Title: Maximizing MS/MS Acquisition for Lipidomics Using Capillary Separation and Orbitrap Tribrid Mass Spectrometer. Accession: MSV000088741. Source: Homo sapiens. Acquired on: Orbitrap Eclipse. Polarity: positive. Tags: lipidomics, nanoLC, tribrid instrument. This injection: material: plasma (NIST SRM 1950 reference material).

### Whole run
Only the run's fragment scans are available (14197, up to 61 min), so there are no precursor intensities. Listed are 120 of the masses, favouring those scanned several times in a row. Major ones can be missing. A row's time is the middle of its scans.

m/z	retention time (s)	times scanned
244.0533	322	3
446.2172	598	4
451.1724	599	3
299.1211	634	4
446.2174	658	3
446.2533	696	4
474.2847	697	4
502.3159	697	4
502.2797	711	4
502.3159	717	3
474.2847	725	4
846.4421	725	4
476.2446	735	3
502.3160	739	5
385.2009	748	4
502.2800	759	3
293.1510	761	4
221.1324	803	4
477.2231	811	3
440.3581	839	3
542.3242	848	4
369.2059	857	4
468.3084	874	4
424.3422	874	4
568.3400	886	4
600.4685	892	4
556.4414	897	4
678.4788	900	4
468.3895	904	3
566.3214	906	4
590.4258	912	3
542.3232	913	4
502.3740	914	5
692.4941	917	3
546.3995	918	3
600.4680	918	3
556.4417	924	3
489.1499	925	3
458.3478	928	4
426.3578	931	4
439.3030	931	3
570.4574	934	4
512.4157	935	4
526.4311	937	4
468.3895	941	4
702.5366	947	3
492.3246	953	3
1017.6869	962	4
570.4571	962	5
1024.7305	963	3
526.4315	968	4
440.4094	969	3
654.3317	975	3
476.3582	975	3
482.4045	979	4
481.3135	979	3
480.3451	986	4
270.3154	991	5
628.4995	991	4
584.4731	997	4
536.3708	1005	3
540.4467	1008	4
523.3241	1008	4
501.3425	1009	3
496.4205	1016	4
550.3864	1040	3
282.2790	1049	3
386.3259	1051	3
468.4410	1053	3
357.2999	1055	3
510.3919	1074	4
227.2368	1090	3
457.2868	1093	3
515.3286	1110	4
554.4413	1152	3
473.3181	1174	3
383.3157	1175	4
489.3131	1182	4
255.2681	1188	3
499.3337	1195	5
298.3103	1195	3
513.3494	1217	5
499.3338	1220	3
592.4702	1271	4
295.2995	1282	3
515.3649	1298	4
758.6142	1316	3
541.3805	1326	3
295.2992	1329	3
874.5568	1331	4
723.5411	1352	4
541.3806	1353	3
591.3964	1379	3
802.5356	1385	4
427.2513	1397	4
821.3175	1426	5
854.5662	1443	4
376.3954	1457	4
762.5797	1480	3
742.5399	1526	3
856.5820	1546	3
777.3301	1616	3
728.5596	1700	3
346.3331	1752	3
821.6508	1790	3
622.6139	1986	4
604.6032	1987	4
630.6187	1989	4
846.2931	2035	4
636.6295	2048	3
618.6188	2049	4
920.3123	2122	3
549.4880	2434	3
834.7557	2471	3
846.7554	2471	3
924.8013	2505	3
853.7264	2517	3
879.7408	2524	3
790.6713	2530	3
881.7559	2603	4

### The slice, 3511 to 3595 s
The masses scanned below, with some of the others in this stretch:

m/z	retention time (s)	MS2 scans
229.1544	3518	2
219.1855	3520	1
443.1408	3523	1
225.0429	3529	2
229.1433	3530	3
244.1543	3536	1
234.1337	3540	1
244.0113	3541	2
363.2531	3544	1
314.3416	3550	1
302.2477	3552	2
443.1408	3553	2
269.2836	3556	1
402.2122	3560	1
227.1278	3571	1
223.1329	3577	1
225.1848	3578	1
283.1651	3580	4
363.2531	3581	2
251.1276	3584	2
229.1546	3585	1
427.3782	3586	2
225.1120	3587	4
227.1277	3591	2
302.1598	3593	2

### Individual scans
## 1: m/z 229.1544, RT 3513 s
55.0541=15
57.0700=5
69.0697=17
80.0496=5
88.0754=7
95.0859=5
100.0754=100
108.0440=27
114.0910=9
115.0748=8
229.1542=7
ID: Best ion formula, uncertain: C11H21N2O3+. (p = 0.81).
Peak formulas, by exact mass: m/z 229.1542 precursor | m/z 115.0748 C6H11O2+ | m/z 114.0910 C6H12NO+ | m/z 108.0440 C6H6NO+ | m/z 100.0754 C5H10NO+ | m/z 95.0859 C7H11+ | m/z 88.0754 C4H10NO+ | m/z 80.0496 C5H6N+ | m/z 69.0697 C5H9+ | m/z 57.0700 C4H9+ | m/z 55.0541 C4H7+

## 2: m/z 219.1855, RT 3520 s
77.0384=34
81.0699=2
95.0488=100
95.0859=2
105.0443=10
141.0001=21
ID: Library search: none. Formula: undetermined. Fragments with one fitting formula: 105.0443 C6H5N2+, 77.0384 C6H5+.

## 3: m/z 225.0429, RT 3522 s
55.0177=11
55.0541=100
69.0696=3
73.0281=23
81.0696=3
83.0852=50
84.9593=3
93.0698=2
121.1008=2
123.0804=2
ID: Formula only (level 4): ion C7H13O6S+; adduct uncertain.
Peak formulas, by exact mass: m/z 83.0852 C6H11+ | m/z 73.0281 C3H5O2+ | m/z 55.0541 C4H7+ | m/z 55.0177 C3H3O+

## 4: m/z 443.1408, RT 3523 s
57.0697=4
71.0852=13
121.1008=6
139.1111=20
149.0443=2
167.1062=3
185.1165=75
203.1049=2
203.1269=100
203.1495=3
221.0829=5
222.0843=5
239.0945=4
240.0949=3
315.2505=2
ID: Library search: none. Formula: undetermined. Fragments with one fitting formula: 139.1111 C9H15O+, 121.1008 C9H13+, 71.0852 C5H11+.

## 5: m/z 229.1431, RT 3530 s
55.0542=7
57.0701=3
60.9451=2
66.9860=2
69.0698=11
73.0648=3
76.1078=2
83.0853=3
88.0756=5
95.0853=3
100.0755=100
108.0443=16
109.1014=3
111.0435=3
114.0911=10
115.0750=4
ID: Best ion formula, uncertain: C12H21O4+. This spectrum alone may not be enough to confirm it. Much of the strong signal is not assigned to this ion.

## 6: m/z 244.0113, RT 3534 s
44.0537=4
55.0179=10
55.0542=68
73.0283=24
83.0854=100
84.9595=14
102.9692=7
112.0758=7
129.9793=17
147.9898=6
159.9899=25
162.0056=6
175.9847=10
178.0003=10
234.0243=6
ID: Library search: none. Formula: undetermined. Fragments with one fitting formula: 73.0283 C3H5O2+, 55.0179 C3H3O+.

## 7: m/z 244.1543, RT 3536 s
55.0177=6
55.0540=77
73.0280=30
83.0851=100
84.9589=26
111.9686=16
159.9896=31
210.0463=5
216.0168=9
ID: [M+NH4]+ of C12H18O4; a weak lead is 1,6-Bis(acryloyloxy)hexane, C=CC(=O)OCCCCCCOC(=O)C=C or something close to it. (p = 0.67).
Possible structures for C12H18O4 [M+NH4]+ (probability): 0.34 1,6-Bis(acryloyloxy)hexane, C=CC(=O)OCCCCCCOC(=O)C=C | 0.04 (3-methyl-5-prop-2-enoyloxypentyl) prop-2-enoate, C=CC(=O)OCCC(C)CCOC(=O)C=C | 0.04 5-prop-2-enoyloxyhexyl prop-2-enoate, C=CC(=O)OCCCCC(C)OC(=O)C=C | 0.58 other
Peak formulas, by exact mass: m/z 83.0851 C6H11+ | m/z 73.0280 C3H5O2+ | m/z 55.0540 C4H7+ | m/z 55.0177 C3H3O+

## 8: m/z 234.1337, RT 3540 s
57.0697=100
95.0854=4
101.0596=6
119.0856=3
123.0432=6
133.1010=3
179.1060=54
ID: Best ion formula, uncertain: C10H20NO5+. This scan alone may not settle the call. (p = 0.75).
Peak formulas, by exact mass: m/z 123.0432 C7H7O2+ | m/z 101.0596 C5H9O2+ | m/z 57.0697 C4H9+

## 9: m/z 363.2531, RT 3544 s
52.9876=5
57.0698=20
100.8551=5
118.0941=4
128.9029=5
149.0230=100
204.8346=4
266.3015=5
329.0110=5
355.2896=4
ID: [M+H]+ of C22H34O4; a weak lead is Diheptyl phthalate, CCCCCCCOC(=O)c1ccccc1C(=O)OCCCCCCC or something close to it. (p = 0.66). Class: Benzene and substituted derivatives.
Possible structures for C22H34O4 [M+H]+ (probability): 0.47 Diheptyl phthalate, CCCCCCCOC(=O)c1ccccc1C(=O)OCCCCCCC | 0.13 Diisoheptyl phthalate, CC(C)CCCCOC(=O)c1ccccc1C(=O)OCCCCC(C)C | 0.04 2-tetradecoxycarbonylbenzoic acid, CCCCCCCCCCCCCCOC(=O)c1ccccc1C(=O)O | 0.04 Hexyl octyl phthalate, CCCCCCCCOC(=O)c1ccccc1C(=O)OCCCCCC | 0.32 other
Peak formulas, by exact mass: m/z 149.0230 C8H5O3+ | m/z 57.0698 C4H9+

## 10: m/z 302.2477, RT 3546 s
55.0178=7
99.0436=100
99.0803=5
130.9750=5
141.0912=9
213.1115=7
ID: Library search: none. Formula: undetermined. Fragments with one fitting formula: 99.0436 C5H7O2+, 55.0178 C3H3O+.

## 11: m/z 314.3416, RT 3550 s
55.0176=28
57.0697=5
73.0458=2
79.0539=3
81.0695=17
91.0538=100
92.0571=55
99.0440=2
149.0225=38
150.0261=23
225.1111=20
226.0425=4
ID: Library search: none. Formula: undetermined. Fragments with one fitting formula: 91.0538 C7H7+, 81.0695 C6H9+, 55.0176 C3H3O+. Often a marker: 91.0538 (benzyl or tropylium); isomers are possible.

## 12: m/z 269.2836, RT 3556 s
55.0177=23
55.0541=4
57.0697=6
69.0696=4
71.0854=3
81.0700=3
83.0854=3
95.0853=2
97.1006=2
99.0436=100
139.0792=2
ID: Best ion formula, uncertain: C18H37O+. Much of the strong signal is not assigned to this ion.

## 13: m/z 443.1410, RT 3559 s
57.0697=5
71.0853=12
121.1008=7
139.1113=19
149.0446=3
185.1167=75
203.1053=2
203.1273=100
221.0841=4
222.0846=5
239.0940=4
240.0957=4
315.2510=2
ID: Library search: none. Formula: undetermined. Fragments with one fitting formula: 139.1113 C9H15O+, 121.1008 C9H13+, 71.0853 C5H11+, 57.0697 C4H9+.

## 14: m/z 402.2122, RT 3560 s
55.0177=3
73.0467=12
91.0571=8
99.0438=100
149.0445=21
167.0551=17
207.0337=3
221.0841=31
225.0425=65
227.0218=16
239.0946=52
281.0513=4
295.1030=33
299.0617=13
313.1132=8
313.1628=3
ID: Likely siloxane background ion. (p = 0.95)

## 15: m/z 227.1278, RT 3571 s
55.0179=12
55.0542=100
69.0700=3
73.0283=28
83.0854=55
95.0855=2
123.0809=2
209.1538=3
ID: The ion is C12H19O4+. (p = 1.00).
Peak formulas, by exact mass: m/z 83.0854 C6H11+ | m/z 73.0283 C3H5O2+ | m/z 55.0542 C4H7+ | m/z 55.0179 C3H3O+

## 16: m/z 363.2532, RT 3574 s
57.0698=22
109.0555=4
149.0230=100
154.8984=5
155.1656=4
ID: C22H35O4+; most likely C22H34O4 as [M+H]+. No structure assigned. (p = 0.90).
Peak formulas, by exact mass: m/z 149.0230 C8H5O3+ | m/z 57.0698 C4H9+

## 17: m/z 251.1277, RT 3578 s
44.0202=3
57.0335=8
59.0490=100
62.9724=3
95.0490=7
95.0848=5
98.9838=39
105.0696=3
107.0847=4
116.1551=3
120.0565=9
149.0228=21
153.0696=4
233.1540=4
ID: C14H19O4+; most likely C14H18O4 as [M+H]+. No structure assigned. (p = 0.94).
Possible structures for C14H18O4 [M+H]+ (probability): 0.28 Dipropyl phthalate, CCCOC(=O)c1ccccc1C(=O)OCCC | 0.06 CC1COC(c2ccc(C3OCC(C)O3)cc2)O1 | 0.03 ethyl 2-(4-acetylphenoxy)-2-methylpropanoate, CCOC(=O)C(C)(C)Oc1ccc(C(C)=O)cc1 | 0.03 CC(C)(O)C(=O)c1ccc(C(=O)C(C)(C)O)cc1 | 0.60 other
Peak formulas, by exact mass: m/z 149.0228 C8H5O3+ | m/z 95.0848 C7H11+ | m/z 95.0490 C6H7O+ | m/z 59.0490 C3H7O+ | m/z 57.0335 C3H5O+

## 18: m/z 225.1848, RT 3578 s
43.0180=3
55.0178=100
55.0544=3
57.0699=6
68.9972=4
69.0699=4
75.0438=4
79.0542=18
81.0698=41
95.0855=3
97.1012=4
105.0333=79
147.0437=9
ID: The ion is C14H25O2+. (p = 1.00).
Peak formulas, by exact mass: m/z 97.1012 C7H13+ | m/z 81.0698 C6H9+ | m/z 79.0542 C6H7+ | m/z 69.0699 C5H9+ | m/z 68.9972 C3HO2+ | m/z 57.0699 C4H9+ | m/z 55.0178 C3H3O+

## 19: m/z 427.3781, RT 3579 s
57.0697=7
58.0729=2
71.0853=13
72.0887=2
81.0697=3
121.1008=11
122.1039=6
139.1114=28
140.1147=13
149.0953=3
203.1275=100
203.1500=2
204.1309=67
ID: C26H51O4+; most likely C26H50O4 as [M+H]+. No structure assigned. (p = 0.99). Class: Fatty Acyls.
Peak formulas, by exact mass: m/z 203.1275 C10H19O4+ | m/z 139.1114 C9H15O+ | m/z 121.1008 C9H13+ | m/z 71.0853 C5H11+ | m/z 57.0697 C4H9+

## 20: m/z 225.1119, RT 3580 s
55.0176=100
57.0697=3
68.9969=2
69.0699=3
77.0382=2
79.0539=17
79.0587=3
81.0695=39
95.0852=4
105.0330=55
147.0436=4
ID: The ion is C12H17O4+. (p = 0.99).
Peak formulas, by exact mass: m/z 147.0436 C9H7O2+ | m/z 105.0330 C7H5O+ | m/z 81.0695 C6H9+ | m/z 79.0539 C6H7+ | m/z 55.0176 C3H3O+

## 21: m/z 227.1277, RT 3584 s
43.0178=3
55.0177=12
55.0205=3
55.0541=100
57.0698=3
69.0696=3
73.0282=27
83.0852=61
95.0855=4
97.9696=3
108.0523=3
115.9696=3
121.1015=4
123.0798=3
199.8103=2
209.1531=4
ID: C12H19O4+; most likely C12H18O4 as [M+H]+. No structure assigned. (p = 0.98).
Possible structures for C12H18O4 [M+H]+ (probability): 0.48 1,6-Bis(acryloyloxy)hexane, C=CC(=O)OCCCCCCOC(=O)C=C | 0.07 (3-methyl-5-prop-2-enoyloxypentyl) prop-2-enoate, C=CC(=O)OCCC(C)CCOC(=O)C=C | 0.04 2-prop-2-enoyloxyhexyl prop-2-enoate, C=CC(=O)OCC(CCCC)OC(=O)C=C | 0.04 5-prop-2-enoyloxyhexyl prop-2-enoate, C=CC(=O)OCCCCC(C)OC(=O)C=C | 0.37 other
Peak formulas, by exact mass: m/z 121.1015 C9H13+ | m/z 83.0852 C6H11+ | m/z 73.0282 C3H5O2+ | m/z 55.0541 C4H7+ | m/z 55.0177 C3H3O+

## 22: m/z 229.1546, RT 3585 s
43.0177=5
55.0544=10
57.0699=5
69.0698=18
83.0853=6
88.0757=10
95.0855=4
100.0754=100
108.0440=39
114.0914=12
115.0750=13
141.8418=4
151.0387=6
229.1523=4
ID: Best ion formula, uncertain: C11H21N2O3+. (p = 0.81).
Peak formulas, by exact mass: m/z 229.1523 precursor | m/z 115.0750 C6H11O2+ | m/z 114.0914 C6H12NO+ | m/z 108.0440 C6H6NO+ | m/z 100.0754 C5H10NO+ | m/z 95.0855 C7H11+ | m/z 88.0757 C4H10NO+ | m/z 83.0853 C6H11+ | m/z 69.0698 C5H9+ | m/z 57.0699 C4H9+ | m/z 55.0544 C4H7+ | m/z 43.0177 C2H3O+

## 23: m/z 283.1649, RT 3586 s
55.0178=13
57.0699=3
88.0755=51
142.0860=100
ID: Best ion formula, uncertain: C14H23N2O4+. (p = 0.74).
Peak formulas, by exact mass: m/z 142.0860 C7H12NO2+ | m/z 88.0755 C4H10NO+ | m/z 55.0178 C3H3O+

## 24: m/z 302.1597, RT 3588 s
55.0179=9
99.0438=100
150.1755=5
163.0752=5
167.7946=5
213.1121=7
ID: C14H24NO6+; most likely C14H20O6 as [M+NH4]+. No structure assigned. (p = 0.96).
Peak formulas, by exact mass: m/z 213.1121 C11H17O4+ (loss of C3H7NO2) | m/z 163.0752 C10H11O2+ | m/z 99.0438 C5H7O2+ | m/z 55.0179 C3H3O+

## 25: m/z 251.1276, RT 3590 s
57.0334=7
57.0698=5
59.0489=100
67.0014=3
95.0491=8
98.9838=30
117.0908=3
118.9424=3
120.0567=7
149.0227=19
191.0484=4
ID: C14H19O4+; most likely C14H18O4 as [M+H]+. No structure assigned. (p = 0.94).
Possible structures for C14H18O4 [M+H]+ (probability): 0.28 Dipropyl phthalate, CCCOC(=O)c1ccccc1C(=O)OCCC | 0.06 CC1COC(c2ccc(C3OCC(C)O3)cc2)O1 | 0.03 ethyl 2-(4-acetylphenoxy)-2-methylpropanoate, CCOC(=O)C(C)(C)Oc1ccc(C(C)=O)cc1 | 0.03 CC(C)(O)C(=O)c1ccc(C(=O)C(C)(C)O)cc1 | 0.60 other
Peak formulas, by exact mass: m/z 149.0227 C8H5O3+ | m/z 95.0491 C6H7O+ | m/z 59.0489 C3H7O+ | m/z 57.0698 C4H9+ | m/z 57.0334 C3H5O+

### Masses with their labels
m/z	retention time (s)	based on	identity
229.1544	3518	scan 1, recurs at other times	tentatively C11H21N2O3+ (perhaps background, or a peak's tail)
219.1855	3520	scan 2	no label
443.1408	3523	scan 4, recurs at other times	no label (perhaps background, or a peak's tail)
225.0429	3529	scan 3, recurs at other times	C7H13O6S+ (perhaps background, or a peak's tail)
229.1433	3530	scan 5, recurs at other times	tentatively C12H21O4+ (the spectrum may be mixed) (perhaps background, or a peak's tail)
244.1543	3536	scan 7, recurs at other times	tentatively 1,6-Bis(acryloyloxy)hexane or an isomer, C12H18O4 [M+NH4]+, usually a lab contaminant (perhaps background, or a peak's tail)
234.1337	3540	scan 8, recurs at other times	tentatively C10H20NO5+ (perhaps background, or a peak's tail)
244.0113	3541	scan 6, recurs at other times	no label (perhaps background, or a peak's tail)
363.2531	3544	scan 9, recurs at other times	tentatively Diheptyl phthalate or an isomer, C22H34O4 [M+H]+, usually a lab contaminant (perhaps background, or a peak's tail)
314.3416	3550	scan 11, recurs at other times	no label (perhaps background, or a peak's tail)
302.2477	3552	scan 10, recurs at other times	no label (perhaps background, or a peak's tail)
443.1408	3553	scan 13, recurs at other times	no label (perhaps background, or a peak's tail)
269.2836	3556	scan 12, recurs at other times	tentatively C18H37O+ (the spectrum may be mixed) (perhaps background, or a peak's tail)
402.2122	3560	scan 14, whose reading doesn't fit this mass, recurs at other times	no label (perhaps background, or a peak's tail)
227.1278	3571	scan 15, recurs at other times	C12H19O4+ (perhaps background, or a peak's tail)
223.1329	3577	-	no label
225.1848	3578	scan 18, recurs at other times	C14H25O2+ (perhaps background, or a peak's tail)
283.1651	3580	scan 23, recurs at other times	tentatively C14H23N2O4+ (perhaps background, or a peak's tail)
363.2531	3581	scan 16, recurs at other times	probably C22H34O4 [M+H]+ (perhaps background, or a peak's tail)
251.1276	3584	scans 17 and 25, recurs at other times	probably C14H18O4 [M+H]+ (perhaps background, or a peak's tail)
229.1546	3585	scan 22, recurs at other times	tentatively C11H21N2O3+ (perhaps background, or a peak's tail)
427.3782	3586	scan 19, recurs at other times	probably C26H50O4 [M+H]+ (perhaps background, or a peak's tail)
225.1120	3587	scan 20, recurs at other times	C12H17O4+ (perhaps background, or a peak's tail)
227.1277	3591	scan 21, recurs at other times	probably C12H18O4 [M+H]+ (perhaps background, or a peak's tail)
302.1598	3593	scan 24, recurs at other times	probably C14H20O6 [M+NH4]+ (perhaps background, or a peak's tail)